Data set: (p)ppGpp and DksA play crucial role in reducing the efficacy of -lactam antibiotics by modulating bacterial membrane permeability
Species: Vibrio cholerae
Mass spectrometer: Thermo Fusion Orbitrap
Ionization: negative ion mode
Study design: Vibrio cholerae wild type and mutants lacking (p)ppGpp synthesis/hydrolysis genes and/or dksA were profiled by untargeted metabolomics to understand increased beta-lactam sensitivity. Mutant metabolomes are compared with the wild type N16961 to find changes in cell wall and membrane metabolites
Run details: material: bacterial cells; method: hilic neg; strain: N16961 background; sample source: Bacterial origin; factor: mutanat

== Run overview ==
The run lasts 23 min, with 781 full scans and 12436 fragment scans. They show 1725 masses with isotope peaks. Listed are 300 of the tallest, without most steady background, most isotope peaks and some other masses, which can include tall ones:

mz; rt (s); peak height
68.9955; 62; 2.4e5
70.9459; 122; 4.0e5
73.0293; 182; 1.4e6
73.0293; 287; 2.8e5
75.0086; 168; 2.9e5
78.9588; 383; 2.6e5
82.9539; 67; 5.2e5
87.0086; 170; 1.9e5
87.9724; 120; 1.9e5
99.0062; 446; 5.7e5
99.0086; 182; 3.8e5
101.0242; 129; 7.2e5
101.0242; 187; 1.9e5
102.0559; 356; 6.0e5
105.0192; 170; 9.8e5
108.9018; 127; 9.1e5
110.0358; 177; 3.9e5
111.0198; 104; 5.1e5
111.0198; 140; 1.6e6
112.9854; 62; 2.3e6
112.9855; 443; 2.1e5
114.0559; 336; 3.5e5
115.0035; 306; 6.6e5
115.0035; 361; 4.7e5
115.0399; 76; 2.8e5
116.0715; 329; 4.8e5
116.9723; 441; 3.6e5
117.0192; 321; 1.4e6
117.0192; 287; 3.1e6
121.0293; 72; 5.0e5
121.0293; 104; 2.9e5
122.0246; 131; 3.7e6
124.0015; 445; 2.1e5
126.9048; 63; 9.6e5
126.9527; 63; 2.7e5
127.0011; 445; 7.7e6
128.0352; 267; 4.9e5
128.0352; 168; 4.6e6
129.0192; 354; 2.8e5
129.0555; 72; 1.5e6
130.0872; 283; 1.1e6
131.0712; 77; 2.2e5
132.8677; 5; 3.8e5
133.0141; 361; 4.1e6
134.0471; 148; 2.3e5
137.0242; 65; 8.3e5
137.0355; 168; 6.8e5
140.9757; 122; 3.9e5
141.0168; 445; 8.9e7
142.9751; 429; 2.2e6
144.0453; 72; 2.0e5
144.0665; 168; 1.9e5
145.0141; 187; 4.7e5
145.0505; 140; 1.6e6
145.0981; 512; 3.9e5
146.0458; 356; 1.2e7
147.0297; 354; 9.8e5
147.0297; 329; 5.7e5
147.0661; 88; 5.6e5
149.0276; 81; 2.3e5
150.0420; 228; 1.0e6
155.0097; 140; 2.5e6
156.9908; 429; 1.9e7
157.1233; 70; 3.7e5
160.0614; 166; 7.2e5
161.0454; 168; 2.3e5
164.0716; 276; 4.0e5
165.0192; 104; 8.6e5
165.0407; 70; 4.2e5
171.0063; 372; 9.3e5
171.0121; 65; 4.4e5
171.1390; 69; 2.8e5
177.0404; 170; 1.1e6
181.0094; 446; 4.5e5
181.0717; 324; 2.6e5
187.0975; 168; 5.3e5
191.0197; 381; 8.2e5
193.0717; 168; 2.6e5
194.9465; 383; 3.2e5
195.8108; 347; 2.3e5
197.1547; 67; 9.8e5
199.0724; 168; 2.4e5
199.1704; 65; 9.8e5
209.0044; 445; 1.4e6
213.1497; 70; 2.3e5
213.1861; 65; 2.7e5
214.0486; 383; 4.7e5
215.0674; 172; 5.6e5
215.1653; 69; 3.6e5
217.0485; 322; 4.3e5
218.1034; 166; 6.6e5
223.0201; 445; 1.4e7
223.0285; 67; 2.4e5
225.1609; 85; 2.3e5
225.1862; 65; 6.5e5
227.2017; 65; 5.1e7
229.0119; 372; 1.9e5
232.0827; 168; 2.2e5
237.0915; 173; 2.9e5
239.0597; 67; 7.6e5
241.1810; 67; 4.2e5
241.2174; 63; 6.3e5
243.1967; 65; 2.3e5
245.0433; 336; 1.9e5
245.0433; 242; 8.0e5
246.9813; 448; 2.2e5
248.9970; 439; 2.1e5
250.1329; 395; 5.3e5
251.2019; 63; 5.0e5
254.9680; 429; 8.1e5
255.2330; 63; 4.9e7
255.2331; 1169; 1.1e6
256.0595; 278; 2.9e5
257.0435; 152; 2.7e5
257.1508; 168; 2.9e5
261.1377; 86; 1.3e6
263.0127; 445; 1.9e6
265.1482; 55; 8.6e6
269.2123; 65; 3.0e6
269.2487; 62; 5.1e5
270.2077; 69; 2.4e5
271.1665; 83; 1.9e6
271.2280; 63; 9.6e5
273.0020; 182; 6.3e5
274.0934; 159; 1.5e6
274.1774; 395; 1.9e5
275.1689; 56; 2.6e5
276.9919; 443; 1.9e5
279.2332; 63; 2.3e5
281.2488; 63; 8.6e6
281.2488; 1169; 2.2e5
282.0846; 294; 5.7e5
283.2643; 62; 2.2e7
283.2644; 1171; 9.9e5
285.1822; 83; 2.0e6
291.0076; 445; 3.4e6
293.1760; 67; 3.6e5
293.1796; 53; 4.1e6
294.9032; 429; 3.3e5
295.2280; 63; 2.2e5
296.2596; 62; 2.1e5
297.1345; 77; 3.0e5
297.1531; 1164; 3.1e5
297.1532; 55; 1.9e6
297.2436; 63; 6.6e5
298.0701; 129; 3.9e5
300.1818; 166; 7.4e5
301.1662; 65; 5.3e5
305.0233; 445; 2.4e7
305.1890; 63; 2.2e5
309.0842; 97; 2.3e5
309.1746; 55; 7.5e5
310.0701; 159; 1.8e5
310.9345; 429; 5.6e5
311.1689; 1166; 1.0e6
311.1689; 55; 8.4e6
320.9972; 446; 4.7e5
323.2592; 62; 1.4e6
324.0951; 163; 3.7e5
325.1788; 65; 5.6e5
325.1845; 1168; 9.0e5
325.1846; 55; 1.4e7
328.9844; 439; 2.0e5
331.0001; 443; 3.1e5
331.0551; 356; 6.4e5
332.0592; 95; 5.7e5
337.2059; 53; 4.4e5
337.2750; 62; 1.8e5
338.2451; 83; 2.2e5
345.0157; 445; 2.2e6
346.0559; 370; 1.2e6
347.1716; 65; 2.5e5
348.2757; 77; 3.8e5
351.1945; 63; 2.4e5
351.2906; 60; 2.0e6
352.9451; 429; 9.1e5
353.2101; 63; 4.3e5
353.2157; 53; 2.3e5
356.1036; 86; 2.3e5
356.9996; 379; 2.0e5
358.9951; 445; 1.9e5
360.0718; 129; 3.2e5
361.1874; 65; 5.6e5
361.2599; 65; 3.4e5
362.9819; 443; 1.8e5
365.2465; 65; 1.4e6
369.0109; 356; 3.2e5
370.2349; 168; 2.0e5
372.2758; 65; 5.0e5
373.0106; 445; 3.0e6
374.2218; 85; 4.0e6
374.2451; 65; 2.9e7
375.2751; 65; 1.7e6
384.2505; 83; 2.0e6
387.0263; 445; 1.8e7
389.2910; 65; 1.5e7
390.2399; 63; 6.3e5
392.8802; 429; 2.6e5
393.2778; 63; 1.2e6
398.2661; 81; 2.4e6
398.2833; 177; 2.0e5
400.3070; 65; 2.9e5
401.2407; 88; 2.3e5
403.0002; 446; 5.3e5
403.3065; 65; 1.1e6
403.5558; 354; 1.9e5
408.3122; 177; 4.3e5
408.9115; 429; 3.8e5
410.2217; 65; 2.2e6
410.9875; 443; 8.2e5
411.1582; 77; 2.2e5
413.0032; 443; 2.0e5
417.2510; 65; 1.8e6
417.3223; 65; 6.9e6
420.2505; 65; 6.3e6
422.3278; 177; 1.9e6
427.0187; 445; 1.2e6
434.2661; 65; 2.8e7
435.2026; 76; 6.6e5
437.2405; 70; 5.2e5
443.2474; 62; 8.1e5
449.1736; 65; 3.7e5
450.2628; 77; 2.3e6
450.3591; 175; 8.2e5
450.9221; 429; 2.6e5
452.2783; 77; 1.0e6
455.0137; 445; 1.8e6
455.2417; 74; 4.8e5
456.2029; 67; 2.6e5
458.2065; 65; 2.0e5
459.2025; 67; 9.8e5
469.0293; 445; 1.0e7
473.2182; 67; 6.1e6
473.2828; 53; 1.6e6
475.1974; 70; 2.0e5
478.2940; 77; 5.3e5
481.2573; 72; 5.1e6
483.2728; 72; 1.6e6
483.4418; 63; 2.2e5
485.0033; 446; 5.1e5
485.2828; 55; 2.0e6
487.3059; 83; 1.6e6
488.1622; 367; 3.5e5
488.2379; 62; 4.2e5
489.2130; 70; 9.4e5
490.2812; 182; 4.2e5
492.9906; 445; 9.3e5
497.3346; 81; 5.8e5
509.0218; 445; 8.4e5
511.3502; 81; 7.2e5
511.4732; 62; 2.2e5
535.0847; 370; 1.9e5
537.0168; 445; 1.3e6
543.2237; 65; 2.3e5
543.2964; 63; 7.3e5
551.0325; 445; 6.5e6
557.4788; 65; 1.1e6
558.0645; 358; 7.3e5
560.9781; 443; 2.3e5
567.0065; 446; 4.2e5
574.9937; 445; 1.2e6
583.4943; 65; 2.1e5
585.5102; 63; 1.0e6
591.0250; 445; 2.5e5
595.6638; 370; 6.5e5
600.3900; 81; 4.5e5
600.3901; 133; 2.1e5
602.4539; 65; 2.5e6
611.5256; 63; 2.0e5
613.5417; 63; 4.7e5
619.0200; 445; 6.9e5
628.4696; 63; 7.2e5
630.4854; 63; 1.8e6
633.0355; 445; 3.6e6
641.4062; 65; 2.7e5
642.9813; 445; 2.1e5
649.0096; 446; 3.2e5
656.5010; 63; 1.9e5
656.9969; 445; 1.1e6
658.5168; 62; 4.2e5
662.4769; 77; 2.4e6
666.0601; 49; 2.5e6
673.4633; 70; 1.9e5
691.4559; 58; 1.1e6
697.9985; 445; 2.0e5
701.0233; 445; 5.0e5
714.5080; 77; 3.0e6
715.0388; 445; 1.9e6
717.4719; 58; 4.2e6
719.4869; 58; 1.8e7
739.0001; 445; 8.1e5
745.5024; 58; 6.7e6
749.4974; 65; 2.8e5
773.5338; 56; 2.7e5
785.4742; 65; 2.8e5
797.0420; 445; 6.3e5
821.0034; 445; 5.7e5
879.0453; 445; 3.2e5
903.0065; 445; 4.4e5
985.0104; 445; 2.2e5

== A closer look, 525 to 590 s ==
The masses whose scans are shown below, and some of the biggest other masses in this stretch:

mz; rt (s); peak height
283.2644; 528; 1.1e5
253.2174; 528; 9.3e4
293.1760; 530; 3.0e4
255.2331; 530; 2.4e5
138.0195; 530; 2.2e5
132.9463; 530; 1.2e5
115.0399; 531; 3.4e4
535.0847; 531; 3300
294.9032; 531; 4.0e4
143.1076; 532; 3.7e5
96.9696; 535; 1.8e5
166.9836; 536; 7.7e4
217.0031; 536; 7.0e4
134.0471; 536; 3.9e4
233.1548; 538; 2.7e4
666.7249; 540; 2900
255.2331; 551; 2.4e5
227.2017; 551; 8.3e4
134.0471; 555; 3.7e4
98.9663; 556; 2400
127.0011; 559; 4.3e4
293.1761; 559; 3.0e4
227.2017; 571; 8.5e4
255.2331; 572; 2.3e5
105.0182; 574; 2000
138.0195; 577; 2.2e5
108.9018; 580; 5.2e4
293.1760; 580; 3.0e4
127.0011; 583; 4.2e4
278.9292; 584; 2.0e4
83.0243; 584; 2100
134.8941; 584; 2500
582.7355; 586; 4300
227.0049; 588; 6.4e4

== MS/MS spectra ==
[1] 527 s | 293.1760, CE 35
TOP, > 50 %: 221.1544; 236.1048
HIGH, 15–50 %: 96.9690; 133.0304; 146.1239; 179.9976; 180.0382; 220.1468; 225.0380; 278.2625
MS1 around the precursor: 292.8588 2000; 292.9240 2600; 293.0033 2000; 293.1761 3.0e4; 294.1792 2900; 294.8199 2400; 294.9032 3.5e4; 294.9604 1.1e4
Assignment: Ion formula C17H25O4-; adduct and structure open. This scan alone may not settle the call.
Peaks:
220.1468 C14H20O2-•
221.1544 C14H21O2- loss of C3H4O2
236.1048 C13H16O4-•

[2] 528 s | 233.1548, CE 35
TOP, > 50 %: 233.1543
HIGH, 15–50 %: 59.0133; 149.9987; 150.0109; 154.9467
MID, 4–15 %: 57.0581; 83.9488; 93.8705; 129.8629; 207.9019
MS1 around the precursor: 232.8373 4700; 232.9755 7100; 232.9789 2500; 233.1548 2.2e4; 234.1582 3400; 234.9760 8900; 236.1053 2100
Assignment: Best ion formula, uncertain: C15H21O2-.

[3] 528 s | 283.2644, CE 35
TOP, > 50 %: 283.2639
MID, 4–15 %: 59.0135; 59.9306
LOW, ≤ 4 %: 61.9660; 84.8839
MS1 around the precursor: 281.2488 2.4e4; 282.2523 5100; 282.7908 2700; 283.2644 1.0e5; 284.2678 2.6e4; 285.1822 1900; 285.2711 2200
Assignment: Likely formula C18H36O2 ([M-H]-, ion C18H35O2-).

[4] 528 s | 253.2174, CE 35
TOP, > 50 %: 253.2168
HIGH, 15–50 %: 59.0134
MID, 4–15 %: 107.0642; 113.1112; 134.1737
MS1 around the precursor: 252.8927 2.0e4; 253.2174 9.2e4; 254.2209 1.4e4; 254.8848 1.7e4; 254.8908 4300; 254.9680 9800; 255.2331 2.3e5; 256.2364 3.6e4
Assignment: Best ion formula, uncertain: C16H29O2-.

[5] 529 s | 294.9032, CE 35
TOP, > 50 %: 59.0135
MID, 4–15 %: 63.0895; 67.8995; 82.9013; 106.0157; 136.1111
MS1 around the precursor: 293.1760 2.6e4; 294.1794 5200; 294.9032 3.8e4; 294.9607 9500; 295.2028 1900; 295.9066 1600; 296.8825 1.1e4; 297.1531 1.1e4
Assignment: Reads as salt cluster ion (C4H6O8ClK2-). This scan alone may not settle the call.

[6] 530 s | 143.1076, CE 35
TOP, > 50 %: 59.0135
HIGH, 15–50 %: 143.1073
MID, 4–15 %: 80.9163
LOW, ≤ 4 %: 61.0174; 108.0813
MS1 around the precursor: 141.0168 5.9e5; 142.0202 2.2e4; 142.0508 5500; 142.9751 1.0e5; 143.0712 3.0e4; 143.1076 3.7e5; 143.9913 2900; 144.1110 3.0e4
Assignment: Likely formula C8H16O2 ([M-H]-, ion C8H15O2-).
Peaks:
59.0135 C2H3O2- loss of C6H12
143.1073 C8H15O2- precursor
Possible structures for C8H16O2 [M-H]- (probability):
octanoate, CCCCCCCC(=O)O 27%
Hexyl acetate, CCCCCCOC(C)=O 6%
something else 67%

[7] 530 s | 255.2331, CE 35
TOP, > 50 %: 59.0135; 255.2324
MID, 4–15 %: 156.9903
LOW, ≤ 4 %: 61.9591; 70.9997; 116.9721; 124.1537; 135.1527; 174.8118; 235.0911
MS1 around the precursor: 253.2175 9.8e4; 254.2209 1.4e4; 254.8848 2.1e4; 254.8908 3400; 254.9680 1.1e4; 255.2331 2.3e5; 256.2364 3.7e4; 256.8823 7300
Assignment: Ion formula C16H31O2-; adduct and structure open. This scan alone may not settle the call.
Peaks:
59.0135 C2H3O2- loss of C14H28
255.2324 C16H31O2- precursor
Possible structures for C16H32O2 [M-H]- (probability):
tetradecan-2-yl acetate, CCCCCCCCCCCCC(C)OC(C)=O 8%
Tetradecyl acetate, CCCCCCCCCCCCCCOC(C)=O 6%
tetradecan-6-yl acetate, CCCCCCCCC(CCCCC)OC(C)=O 5%
tetradecan-7-yl acetate, CCCCCCCC(CCCCCC)OC(C)=O 4%
something else 77%

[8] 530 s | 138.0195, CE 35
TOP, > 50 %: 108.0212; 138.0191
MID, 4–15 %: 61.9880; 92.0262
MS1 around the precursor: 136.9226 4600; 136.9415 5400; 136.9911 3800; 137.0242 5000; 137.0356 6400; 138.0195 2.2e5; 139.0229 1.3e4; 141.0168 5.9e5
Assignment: Ion formula C6H4NO3-; adduct and structure open.

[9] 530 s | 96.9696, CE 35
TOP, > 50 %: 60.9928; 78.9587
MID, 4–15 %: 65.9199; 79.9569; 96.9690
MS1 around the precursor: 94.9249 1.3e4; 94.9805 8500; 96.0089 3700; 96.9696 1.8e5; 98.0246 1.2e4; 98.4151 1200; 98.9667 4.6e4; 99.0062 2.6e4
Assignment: Likely formula CH3ClO3 ([M-H]-, ion CH2ClO3-). This scan alone may not settle the call.
Peaks:
60.9928 CHO3- loss of HCl
78.9587 CClO2- loss of H2O
96.9690 CH2ClO3- precursor
Possible structures (probability):
chloromethanetriol, OC(O)(O)Cl as [M-H]- 25%
Carbonic acid, O=C(O)O as [M+Cl]- 5%
something else 70%

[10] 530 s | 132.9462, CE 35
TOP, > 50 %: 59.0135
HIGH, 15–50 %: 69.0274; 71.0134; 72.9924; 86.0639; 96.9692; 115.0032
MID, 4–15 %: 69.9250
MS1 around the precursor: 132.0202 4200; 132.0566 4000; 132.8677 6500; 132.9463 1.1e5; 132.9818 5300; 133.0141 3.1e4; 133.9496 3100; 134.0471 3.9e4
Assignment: Best ion formula, uncertain: CH3Cl2O3-. Another ion of the same compound would help confirm this. Much of the strong signal is not assigned to this ion.

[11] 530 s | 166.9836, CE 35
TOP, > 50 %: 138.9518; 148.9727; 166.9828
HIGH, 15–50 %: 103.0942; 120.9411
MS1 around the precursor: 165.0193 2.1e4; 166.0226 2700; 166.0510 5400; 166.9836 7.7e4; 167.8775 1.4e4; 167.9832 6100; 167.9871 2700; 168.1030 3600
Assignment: Likely inorganic or metal-containing ion. This scan alone may not settle the call.

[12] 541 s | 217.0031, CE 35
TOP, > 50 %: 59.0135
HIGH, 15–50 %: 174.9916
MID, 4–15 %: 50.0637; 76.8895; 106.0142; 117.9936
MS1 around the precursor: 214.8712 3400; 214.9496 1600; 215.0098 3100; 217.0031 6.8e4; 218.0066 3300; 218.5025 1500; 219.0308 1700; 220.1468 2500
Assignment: Ranked ion formulas (unconfirmed): C4H11O6P2- 0.08. Losses from the precursor: C2H2O to 174.9916.

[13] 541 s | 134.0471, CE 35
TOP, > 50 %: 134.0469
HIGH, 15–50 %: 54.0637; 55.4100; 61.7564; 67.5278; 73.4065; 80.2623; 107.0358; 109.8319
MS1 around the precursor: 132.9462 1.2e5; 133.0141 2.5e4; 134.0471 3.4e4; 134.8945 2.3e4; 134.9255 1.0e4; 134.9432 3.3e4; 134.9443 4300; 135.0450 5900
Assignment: Ion formula C5H4N5-; adduct and structure open. Much of the strong signal is not assigned to this ion.

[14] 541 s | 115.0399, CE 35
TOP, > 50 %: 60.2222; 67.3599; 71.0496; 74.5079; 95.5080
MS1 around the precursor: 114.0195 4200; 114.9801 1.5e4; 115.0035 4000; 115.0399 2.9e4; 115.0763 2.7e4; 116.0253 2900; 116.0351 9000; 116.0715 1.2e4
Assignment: Ion formula C5H7O3-; adduct and structure open. This scan alone may not settle the call. Much of the strong signal is not assigned to this ion. The spectrum may be mixed.

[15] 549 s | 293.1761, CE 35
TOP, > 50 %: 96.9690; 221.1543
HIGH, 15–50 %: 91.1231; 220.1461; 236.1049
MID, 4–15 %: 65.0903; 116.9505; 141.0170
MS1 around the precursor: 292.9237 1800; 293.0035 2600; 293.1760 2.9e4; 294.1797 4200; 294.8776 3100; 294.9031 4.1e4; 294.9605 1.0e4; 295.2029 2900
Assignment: Ion formula C17H25O4-; adduct and structure open.
Peaks:
220.1461 C14H20O2-•
221.1543 C14H21O2- loss of C3H4O2
236.1049 C13H16O4-•

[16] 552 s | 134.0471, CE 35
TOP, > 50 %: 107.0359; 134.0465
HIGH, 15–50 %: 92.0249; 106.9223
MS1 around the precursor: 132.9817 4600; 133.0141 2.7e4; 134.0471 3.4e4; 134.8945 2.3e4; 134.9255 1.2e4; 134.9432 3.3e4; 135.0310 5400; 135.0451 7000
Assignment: Ion formula C5H4N5-; adduct and structure open.
Peaks:
92.0249 C4H2N3- loss of CH2N2
107.0359 C4H3N4- loss of HCN
134.0465 C5H4N5- precursor

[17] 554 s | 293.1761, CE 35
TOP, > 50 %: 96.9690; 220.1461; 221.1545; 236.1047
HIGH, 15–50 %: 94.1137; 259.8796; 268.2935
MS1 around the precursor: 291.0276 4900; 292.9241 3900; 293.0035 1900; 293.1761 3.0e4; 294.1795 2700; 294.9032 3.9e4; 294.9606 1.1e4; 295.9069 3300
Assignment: Ion formula C17H25O4-; adduct and structure open.
Peaks:
220.1461 C14H20O2-•
221.1545 C14H21O2- loss of C3H4O2
236.1047 C13H16O4-•

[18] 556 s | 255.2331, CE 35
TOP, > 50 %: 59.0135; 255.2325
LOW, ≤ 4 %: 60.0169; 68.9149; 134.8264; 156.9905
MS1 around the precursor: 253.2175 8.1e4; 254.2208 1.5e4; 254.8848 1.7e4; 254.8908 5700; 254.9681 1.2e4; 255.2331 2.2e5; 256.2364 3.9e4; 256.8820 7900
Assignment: Likely formula C16H32O2 ([M-H]-, ion C16H31O2-). Likely class: Fatty Acyls.
Peaks:
59.0135 C2H3O2- loss of C14H28
255.2325 C16H31O2- precursor

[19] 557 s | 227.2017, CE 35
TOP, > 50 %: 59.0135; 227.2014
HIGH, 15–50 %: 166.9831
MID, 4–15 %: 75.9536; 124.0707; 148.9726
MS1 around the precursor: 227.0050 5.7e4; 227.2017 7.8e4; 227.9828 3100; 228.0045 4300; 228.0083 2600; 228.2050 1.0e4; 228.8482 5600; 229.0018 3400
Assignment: Likely formula C14H28O2 ([M-H]-, ion C14H27O2-). Likely class: Fatty Acyls.
Peaks:
59.0135 C2H3O2- loss of C12H24
227.2014 C14H27O2- precursor
Possible structures for C14H28O2 [M-H]- (probability):
Dodecyl acetate, CCCCCCCCCCCCOC(C)=O 11%
Myristic acid, CCCCCCCCCCCCCC(=O)O 10%
something else 79%

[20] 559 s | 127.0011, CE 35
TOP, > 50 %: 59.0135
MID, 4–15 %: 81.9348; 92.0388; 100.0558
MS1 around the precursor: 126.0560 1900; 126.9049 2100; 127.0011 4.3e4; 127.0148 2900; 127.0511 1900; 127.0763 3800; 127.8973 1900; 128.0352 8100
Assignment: Ion formula C3H4NaO4-; adduct and structure open. Another ion of the same compound would help confirm this.
Peaks:
59.0135 C2H3O2- loss of CHNaO2

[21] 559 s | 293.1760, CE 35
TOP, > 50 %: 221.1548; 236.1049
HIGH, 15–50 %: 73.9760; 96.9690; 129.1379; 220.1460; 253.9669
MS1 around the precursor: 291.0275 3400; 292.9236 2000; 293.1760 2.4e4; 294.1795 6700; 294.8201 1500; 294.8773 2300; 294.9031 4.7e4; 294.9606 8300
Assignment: Ion formula C17H25O4-; adduct and structure open.
Peaks:
220.1460 C14H20O2-•
221.1548 C14H21O2- loss of C3H4O2
236.1049 C13H16O4-•

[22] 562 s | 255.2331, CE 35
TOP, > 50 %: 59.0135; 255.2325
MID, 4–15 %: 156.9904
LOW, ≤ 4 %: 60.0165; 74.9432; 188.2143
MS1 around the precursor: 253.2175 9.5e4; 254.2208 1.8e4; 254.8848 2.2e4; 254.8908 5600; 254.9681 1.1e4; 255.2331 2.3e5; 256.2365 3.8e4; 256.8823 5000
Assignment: Likely formula C16H32O2 ([M-H]-, ion C16H31O2-). Likely class: Fatty Acyls.
Peaks:
59.0135 C2H3O2- loss of C14H28
255.2325 C16H31O2- precursor

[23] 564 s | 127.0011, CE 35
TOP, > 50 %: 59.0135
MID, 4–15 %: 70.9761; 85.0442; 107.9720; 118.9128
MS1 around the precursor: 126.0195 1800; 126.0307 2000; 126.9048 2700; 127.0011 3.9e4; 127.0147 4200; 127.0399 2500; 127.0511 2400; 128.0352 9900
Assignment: Ion formula C3H4NaO4-; adduct and structure open. Another ion of the same compound would help confirm this.
Peaks:
59.0135 C2H3O2- loss of CHNaO2

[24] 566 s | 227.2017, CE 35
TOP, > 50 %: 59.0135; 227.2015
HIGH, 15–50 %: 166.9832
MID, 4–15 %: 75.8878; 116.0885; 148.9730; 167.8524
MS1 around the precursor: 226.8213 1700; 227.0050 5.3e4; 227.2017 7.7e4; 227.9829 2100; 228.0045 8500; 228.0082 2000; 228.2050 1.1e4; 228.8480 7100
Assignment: Likely formula C14H28O2 ([M-H]-, ion C14H27O2-). Likely class: Fatty Acyls.
Peaks:
59.0135 C2H3O2- loss of C12H24
227.2015 C14H27O2- precursor
Possible structures for C14H28O2 [M-H]- (probability):
Dodecyl acetate, CCCCCCCCCCCCOC(C)=O 11%
Myristic acid, CCCCCCCCCCCCCC(=O)O 10%
something else 79%

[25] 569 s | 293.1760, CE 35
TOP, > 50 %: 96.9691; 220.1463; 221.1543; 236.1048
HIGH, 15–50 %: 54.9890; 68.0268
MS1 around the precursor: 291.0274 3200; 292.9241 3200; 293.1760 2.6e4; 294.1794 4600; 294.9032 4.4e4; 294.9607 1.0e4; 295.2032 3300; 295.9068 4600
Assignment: Ion formula C17H25O4-; adduct and structure open.
Peaks:
220.1463 C14H20O2-•
221.1543 C14H21O2- loss of C3H4O2
236.1048 C13H16O4-•

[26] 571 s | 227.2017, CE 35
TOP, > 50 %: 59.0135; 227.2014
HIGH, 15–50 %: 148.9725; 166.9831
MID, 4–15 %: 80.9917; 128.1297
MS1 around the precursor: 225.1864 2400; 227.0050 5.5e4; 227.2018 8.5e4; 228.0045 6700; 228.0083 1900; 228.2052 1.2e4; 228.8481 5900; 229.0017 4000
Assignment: Likely formula C14H28O2 ([M-H]-, ion C14H27O2-). Likely class: Fatty Acyls.
Peaks:
59.0135 C2H3O2- loss of C12H24
227.2014 C14H27O2- precursor
Possible structures for C14H28O2 [M-H]- (probability):
Dodecyl acetate, CCCCCCCCCCCCOC(C)=O 11%
Myristic acid, CCCCCCCCCCCCCC(=O)O 10%
something else 79%

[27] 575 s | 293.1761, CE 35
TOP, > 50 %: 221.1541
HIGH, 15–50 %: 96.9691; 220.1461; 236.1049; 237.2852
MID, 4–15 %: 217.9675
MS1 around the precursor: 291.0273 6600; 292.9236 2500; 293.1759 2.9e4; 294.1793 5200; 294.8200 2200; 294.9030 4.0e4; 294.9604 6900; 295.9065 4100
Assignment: Ion formula C17H25O4-; adduct and structure open.
Peaks:
220.1461 C14H20O2-•
221.1541 C14H21O2- loss of C3H4O2
236.1049 C13H16O4-•

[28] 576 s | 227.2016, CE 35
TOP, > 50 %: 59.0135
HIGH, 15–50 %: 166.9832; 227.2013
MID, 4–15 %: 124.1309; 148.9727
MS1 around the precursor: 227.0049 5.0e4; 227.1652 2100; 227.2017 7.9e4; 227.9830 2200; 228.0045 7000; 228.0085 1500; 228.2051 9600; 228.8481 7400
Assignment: Likely formula C14H28O2 ([M-H]-, ion C14H27O2-). Likely class: Fatty Acyls.
Peaks:
59.0135 C2H3O2- loss of C12H24
227.2013 C14H27O2- precursor
Possible structures for C14H28O2 [M-H]- (probability):
Dodecyl acetate, CCCCCCCCCCCCOC(C)=O 11%
Myristic acid, CCCCCCCCCCCCCC(=O)O 10%
something else 79%

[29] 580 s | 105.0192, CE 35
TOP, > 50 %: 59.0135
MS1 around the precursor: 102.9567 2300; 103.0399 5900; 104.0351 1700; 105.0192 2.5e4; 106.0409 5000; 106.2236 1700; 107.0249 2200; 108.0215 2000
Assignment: Ion formula C3H5O4-; adduct and structure open.
Peaks:
59.0135 C2H3O2- loss of CH2O2

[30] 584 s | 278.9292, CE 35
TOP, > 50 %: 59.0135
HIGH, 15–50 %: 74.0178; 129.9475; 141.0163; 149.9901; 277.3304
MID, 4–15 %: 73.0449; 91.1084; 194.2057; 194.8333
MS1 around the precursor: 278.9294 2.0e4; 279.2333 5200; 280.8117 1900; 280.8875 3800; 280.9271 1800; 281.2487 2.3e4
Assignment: Reads as salt cluster ion (C4H6O8ClNaK-). This scan alone may not settle the call.

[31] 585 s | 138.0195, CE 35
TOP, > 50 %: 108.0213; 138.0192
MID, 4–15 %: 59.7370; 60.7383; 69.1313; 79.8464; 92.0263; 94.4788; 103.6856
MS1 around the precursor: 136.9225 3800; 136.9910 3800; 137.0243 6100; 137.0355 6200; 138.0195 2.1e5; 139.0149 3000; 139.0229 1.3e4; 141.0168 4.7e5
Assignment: [M-H]- of C6H5NO3; best candidate, uncertain: 4-Nitrophenol, O=[N+]([O-])c1ccc(O)cc1.

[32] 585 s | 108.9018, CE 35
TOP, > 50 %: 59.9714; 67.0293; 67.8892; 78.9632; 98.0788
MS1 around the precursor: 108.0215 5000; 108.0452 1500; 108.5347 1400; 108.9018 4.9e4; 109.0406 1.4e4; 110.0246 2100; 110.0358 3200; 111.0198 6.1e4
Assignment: Likely inorganic or metal-containing ion.

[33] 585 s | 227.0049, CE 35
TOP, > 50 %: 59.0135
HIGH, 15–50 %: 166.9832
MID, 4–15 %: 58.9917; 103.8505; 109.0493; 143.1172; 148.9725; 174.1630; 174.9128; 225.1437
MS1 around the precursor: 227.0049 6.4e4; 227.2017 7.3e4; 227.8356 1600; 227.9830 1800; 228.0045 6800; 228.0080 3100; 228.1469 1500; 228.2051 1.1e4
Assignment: No confident match or formula. The spectrum may be mixed.

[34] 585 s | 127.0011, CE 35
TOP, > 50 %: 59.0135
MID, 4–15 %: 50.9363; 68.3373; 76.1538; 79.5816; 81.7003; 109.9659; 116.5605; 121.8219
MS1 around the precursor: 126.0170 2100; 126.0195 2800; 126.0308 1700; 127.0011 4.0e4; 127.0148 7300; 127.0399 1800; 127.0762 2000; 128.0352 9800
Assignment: Likely formula C3H6O4 ([M+Na-2H]-, ion C3H4NaO4-). Another ion of the same compound would help confirm this.
Peaks:
59.0135 C2H3O2- loss of CHNaO2

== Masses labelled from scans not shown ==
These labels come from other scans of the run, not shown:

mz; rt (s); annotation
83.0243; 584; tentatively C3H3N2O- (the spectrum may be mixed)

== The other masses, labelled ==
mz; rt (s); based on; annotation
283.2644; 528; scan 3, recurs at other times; probably C18H36O2 [M-H]- (perhaps background, or a peak's tail)
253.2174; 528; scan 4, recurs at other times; tentatively C16H29O2- (perhaps background, or a peak's tail)
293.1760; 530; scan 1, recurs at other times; probably C17H25O4- (perhaps background, or a peak's tail)
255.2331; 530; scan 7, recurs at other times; probably C16H31O2- (perhaps background, or a peak's tail)
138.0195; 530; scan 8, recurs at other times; probably C6H4NO3- (perhaps background, or a peak's tail)
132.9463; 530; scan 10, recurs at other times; tentatively CH3Cl2O3- (the spectrum may be mixed) (perhaps background, or a peak's tail)
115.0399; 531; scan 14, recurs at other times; probably C5H7O3- (the spectrum may be mixed) (perhaps background, or a peak's tail)
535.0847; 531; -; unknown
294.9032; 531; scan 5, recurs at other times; probably a salt cluster ion (perhaps background, or a peak's tail)
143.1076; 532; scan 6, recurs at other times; probably C8H16O2 [M-H]- (perhaps background, or a peak's tail)
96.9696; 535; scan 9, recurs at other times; probably CH3ClO3 [M-H]- (perhaps background, or a peak's tail)
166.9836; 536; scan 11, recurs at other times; probably an inorganic or metal-containing ion (perhaps background, or a peak's tail)
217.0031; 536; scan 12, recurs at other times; unknown (perhaps background, or a peak's tail)
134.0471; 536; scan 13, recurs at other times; probably C5H4N5- (the spectrum may be mixed) (perhaps background, or a peak's tail)
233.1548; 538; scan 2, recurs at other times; tentatively C15H21O2- (perhaps background, or a peak's tail)
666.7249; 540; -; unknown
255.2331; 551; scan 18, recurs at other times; probably C16H32O2 [M-H]- (perhaps background, or a peak's tail)
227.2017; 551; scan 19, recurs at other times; probably C14H28O2 [M-H]- (perhaps background, or a peak's tail)
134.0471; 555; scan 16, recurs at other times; C5H4N5- (perhaps background, or a peak's tail)
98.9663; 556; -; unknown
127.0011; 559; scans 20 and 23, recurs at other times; probably C3H4NaO4- (perhaps background, or a peak's tail)
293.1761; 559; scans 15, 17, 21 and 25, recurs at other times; C17H25O4- (perhaps background, or a peak's tail)
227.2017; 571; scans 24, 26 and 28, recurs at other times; probably C14H28O2 [M-H]- (perhaps background, or a peak's tail)
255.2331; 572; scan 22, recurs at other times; probably C16H32O2 [M-H]- (perhaps background, or a peak's tail)
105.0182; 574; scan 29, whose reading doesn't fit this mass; unknown
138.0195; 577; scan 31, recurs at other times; tentatively 4-Nitrophenol, C6H5NO3 [M-H]-, usually a lab contaminant (perhaps background, or a peak's tail)
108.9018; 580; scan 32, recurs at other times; probably an inorganic or metal-containing ion (perhaps background, or a peak's tail)
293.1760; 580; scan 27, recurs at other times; C17H25O4- (perhaps background, or a peak's tail)
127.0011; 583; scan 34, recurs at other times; probably C3H6O4 [M+Na-2H]- (perhaps background, or a peak's tail)
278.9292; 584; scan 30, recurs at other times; probably a salt cluster ion (perhaps background, or a peak's tail)
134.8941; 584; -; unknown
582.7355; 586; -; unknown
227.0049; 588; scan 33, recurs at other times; unknown (perhaps background, or a peak's tail)